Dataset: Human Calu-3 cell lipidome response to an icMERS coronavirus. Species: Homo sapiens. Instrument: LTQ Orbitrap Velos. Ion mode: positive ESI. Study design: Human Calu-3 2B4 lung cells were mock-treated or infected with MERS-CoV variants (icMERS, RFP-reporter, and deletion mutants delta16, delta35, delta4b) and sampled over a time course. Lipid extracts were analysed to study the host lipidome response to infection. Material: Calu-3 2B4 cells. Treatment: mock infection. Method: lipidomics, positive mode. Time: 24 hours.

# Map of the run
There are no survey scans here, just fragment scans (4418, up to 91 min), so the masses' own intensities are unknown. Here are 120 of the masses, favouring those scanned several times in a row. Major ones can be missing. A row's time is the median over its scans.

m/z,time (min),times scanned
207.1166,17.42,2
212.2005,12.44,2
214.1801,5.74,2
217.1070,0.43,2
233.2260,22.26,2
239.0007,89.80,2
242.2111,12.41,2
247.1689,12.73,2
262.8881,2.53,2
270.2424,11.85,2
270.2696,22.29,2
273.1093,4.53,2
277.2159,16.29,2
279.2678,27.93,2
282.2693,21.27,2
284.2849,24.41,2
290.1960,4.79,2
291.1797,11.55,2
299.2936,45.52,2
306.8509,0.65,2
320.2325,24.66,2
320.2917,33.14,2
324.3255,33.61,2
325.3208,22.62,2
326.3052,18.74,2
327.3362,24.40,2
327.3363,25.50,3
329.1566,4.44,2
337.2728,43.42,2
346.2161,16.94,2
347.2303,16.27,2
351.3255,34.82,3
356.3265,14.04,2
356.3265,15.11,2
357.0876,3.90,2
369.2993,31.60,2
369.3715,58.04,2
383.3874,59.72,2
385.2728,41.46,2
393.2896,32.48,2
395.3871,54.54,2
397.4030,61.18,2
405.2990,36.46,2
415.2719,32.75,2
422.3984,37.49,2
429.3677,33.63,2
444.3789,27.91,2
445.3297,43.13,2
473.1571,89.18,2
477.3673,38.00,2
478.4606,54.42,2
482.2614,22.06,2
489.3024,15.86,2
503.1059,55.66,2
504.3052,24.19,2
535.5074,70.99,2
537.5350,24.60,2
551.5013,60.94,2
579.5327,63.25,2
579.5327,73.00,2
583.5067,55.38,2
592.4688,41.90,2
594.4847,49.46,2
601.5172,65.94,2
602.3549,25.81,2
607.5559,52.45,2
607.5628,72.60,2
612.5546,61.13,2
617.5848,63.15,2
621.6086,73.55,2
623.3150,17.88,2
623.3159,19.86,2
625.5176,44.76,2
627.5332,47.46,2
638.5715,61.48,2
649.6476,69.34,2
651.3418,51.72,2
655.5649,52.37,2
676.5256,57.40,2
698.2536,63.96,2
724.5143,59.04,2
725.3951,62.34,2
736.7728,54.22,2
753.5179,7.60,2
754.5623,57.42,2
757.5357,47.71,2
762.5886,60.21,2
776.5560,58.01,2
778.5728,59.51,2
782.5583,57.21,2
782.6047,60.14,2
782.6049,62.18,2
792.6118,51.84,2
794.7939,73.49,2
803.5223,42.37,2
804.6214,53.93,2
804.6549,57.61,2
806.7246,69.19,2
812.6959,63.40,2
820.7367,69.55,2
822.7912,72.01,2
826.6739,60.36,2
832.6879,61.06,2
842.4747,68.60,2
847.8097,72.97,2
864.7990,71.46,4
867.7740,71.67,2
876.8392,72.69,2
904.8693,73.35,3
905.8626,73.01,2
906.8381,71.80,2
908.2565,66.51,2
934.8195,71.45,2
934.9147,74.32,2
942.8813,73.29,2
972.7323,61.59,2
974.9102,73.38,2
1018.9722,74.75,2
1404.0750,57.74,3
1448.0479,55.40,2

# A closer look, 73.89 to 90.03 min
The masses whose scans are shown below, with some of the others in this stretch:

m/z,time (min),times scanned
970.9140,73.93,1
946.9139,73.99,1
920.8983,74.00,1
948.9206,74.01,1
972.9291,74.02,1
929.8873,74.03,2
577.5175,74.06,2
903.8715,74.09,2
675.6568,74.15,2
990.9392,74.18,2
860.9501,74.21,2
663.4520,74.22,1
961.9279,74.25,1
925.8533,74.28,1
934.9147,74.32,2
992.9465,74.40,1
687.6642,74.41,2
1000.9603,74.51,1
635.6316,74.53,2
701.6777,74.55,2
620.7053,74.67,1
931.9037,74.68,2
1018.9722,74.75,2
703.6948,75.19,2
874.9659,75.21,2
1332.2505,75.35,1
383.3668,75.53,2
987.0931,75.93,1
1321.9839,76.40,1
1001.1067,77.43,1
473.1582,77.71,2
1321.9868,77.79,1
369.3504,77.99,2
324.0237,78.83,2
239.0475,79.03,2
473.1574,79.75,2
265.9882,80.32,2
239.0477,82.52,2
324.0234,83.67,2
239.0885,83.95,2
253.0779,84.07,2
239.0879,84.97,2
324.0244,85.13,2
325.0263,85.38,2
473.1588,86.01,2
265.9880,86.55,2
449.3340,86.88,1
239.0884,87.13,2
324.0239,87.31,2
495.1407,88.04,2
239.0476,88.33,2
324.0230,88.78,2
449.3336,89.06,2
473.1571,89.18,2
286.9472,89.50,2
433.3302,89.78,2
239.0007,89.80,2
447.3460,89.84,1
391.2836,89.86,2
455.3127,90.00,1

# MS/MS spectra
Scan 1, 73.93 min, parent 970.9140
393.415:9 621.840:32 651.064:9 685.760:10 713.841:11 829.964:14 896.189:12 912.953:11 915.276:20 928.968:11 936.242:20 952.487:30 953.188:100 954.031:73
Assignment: Ion formula probably C63H120NO5+. A better scan would help confirm this.

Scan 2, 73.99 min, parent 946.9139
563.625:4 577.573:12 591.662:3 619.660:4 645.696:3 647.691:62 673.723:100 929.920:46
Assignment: Ion formula probably C61H120NO5+. A better scan would help confirm this. (p = 0.90)

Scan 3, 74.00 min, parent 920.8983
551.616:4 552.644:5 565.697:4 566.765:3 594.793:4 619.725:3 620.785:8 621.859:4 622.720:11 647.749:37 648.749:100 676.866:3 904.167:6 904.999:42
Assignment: Ion formula probably C59H118NO5+. A better scan would help confirm this.

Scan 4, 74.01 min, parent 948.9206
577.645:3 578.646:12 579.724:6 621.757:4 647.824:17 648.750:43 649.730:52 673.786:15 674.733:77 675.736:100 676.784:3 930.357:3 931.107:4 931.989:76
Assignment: Ion formula probably C61H120NO5+. What was isolated is the M+2 isotope of that ion.

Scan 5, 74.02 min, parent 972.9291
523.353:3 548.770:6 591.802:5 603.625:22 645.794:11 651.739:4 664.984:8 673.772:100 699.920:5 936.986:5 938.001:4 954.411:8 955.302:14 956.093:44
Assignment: Ion formula probably C63H122NO5+. A better scan would help confirm this.

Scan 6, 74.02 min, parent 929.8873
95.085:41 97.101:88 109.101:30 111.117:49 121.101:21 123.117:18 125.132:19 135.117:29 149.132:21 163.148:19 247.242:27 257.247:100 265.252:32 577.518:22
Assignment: C61H117O5+; most likely C61H116O5 as [M+H]+. No structure assigned. (p = 0.81)

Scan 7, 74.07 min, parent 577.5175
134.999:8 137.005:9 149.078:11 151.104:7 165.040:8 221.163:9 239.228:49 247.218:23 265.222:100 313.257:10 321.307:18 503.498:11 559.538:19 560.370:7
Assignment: The ion is C37H69O4+. A better scan would help confirm this. Some main peaks are unassigned, so the spectrum may be mixed.

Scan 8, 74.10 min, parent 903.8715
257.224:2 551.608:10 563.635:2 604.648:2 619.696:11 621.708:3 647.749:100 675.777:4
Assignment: Ion formula probably C59H115O5+. A better scan would help confirm this.

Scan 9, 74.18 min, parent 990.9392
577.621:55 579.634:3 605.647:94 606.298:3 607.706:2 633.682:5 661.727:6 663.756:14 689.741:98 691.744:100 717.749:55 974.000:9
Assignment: Ion formula probably C63H124NO6+. (p = 0.70)

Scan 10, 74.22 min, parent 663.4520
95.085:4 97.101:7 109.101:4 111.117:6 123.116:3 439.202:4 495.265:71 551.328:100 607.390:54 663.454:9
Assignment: Neutral losses: C4H8 to 607.390. Peaks explained: 607.390 C38H56O4P+, 551.328 C34H48O4P+, 495.265 C30H40O4P+, 111.117 C8H15+, 97.101 C7H13+, 95.085 C7H11+. [M+H]+ of C42H63O4P; best candidate, uncertain: Tris(2,4-di-tert-butylphenyl)phosphate, CC(C)(C)c1ccc(OP(=O)(Oc2ccc(C(C)(C)C)cc2C(C)(C)C)Oc2ccc(C(C)(C)C)cc2C(C)(C)C)c(C(C)(C)C)c1. (p = 0.53).
Candidates for C42H63O4P [M+H]+, with the chance of each: Tris(2,4-di-tert-butylphenyl)phosphate, CC(C)(C)c1ccc(OP(=O)(Oc2ccc(C(C)(C)C)cc2C(C)(C)C)Oc2ccc(C(C)(C)C)cc2C(C)(C)C)c(C(C)(C)C)c1: 53%; tris(3,5-ditert-butylphenyl) phosphate, CC(C)(C)c1cc(OP(=O)(Oc2cc(C(C)(C)C)cc(C(C)(C)C)c2)Oc2cc(C(C)(C)C)cc(C(C)(C)C)c2)cc(C(C)(C)C)c1: 4%; something else: 43%

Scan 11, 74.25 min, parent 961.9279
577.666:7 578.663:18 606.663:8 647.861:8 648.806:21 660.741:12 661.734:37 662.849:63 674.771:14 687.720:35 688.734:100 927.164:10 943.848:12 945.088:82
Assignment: Ion formula probably C62H122NO5+. What was isolated is the M+1 isotope of that ion.

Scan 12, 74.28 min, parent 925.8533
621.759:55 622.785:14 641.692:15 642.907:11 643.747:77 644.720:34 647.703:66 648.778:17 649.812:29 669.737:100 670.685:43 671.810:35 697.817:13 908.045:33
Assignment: Ion formula probably C59H114NaO5+. Another ion of the same compound would help confirm this.

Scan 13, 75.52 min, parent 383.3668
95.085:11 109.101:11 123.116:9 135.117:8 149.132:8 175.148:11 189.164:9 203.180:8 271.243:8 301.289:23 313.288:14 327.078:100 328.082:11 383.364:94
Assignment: By mass alone: 149.132 C11H17+, 135.117 C10H15+, 109.101 C8H13+, 95.085 C7H11+. No formula scored well. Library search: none.

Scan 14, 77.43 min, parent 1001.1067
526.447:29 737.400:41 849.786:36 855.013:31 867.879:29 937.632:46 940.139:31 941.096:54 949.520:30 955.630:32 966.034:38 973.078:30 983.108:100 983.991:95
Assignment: Neutral losses: C2H4 to 973.078. No formula scored well. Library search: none.

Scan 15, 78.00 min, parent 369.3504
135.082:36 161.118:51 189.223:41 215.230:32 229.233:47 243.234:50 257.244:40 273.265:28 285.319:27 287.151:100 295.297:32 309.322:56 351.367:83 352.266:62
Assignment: The ion is C27H45+. A better scan would help confirm this. Some main peaks are unassigned, so the spectrum may be mixed.

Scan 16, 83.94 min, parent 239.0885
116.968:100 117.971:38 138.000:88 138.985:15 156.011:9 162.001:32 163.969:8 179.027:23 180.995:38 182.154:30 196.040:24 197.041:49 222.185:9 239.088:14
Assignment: Neutral losses: C3H6 to 197.041. No formula scored well. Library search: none.

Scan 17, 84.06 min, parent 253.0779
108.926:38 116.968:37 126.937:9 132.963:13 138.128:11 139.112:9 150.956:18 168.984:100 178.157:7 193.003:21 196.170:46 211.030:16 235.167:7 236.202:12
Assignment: No formula scored well. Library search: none.

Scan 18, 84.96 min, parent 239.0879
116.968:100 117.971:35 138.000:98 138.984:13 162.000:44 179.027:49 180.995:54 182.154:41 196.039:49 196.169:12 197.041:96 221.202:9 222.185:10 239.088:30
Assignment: Neutral losses: C3H6 to 197.041. No formula scored well. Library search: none.

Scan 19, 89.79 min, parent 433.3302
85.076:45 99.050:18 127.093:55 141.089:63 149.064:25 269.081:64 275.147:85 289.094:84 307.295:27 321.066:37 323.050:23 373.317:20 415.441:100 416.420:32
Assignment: Ion formula probably C27H45O4+. A better scan would help confirm this. Some main peaks are unassigned, so the spectrum may be mixed.

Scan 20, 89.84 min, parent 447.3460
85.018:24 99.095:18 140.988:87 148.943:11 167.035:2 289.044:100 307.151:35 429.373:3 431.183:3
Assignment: Ion formula probably C28H47O4+. A better scan would help confirm this. Some main peaks are unassigned, so the spectrum may be mixed.

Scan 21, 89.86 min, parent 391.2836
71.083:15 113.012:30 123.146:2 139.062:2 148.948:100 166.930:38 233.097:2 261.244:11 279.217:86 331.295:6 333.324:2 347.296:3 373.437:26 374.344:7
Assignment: Ion formula probably C24H39O4+. Some main peaks are unassigned, so the spectrum may be mixed.

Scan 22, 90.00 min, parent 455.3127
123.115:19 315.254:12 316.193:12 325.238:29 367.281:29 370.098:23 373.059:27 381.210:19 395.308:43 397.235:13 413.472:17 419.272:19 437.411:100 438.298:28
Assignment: Ion formula probably C27H44NaO4+. A better scan would help confirm this. Some main peaks are unassigned, so the spectrum may be mixed.

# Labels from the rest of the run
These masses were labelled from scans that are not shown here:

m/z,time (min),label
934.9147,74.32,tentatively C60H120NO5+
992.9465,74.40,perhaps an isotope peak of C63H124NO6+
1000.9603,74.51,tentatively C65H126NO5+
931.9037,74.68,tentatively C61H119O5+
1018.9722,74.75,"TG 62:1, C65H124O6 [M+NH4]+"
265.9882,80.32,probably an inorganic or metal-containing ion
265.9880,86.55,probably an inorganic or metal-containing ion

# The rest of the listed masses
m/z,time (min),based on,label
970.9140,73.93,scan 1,tentatively C63H120NO5+
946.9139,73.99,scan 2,tentatively C61H120NO5+
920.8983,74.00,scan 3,tentatively C59H118NO5+
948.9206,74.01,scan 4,perhaps an isotope peak of C61H120NO5+
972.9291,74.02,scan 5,tentatively C63H122NO5+
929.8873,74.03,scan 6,probably C61H116O5 [M+H]+
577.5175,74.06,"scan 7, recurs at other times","probably C37H69O4+ (the spectrum may be mixed) (perhaps background, or a peak's tail)"
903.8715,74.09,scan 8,tentatively C59H115O5+
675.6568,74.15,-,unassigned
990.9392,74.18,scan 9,tentatively C63H124NO6+
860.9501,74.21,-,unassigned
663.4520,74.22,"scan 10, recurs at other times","tentatively Tris(2,4-di-tert-butylphenyl)phosphate, C42H63O4P [M+H]+, usually a lab contaminant (perhaps background, or a peak's tail)"
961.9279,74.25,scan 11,perhaps an isotope peak of C62H122NO5+
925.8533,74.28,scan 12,tentatively C59H114NaO5+
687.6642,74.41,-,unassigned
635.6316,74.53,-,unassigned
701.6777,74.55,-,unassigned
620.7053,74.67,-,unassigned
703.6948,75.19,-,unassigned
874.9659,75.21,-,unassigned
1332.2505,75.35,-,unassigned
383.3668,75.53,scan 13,unassigned
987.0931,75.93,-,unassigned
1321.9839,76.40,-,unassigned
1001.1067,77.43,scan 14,unassigned
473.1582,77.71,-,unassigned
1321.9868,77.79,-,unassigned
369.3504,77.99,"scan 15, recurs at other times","probably C27H45+ (the spectrum may be mixed) (perhaps background, or a peak's tail)"
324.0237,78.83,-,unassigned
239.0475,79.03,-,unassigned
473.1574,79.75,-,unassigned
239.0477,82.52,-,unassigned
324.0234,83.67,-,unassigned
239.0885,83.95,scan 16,unassigned
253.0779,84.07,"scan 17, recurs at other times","unassigned (perhaps background, or a peak's tail)"
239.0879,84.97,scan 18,unassigned
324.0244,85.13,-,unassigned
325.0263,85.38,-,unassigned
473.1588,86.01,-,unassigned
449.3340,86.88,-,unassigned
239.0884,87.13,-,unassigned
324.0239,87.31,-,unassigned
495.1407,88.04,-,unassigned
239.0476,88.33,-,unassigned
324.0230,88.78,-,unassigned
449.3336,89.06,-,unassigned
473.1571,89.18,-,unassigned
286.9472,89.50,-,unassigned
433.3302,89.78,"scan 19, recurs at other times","tentatively C27H45O4+ (the spectrum may be mixed) (perhaps background, or a peak's tail)"
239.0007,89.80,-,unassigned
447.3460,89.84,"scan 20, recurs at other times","tentatively C28H47O4+ (the spectrum may be mixed) (perhaps background, or a peak's tail)"
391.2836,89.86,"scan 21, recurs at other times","tentatively C24H39O4+ (the spectrum may be mixed) (perhaps background, or a peak's tail)"
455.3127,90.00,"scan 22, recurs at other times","tentatively C27H44NaO4+ (the spectrum may be mixed) (perhaps background, or a peak's tail)"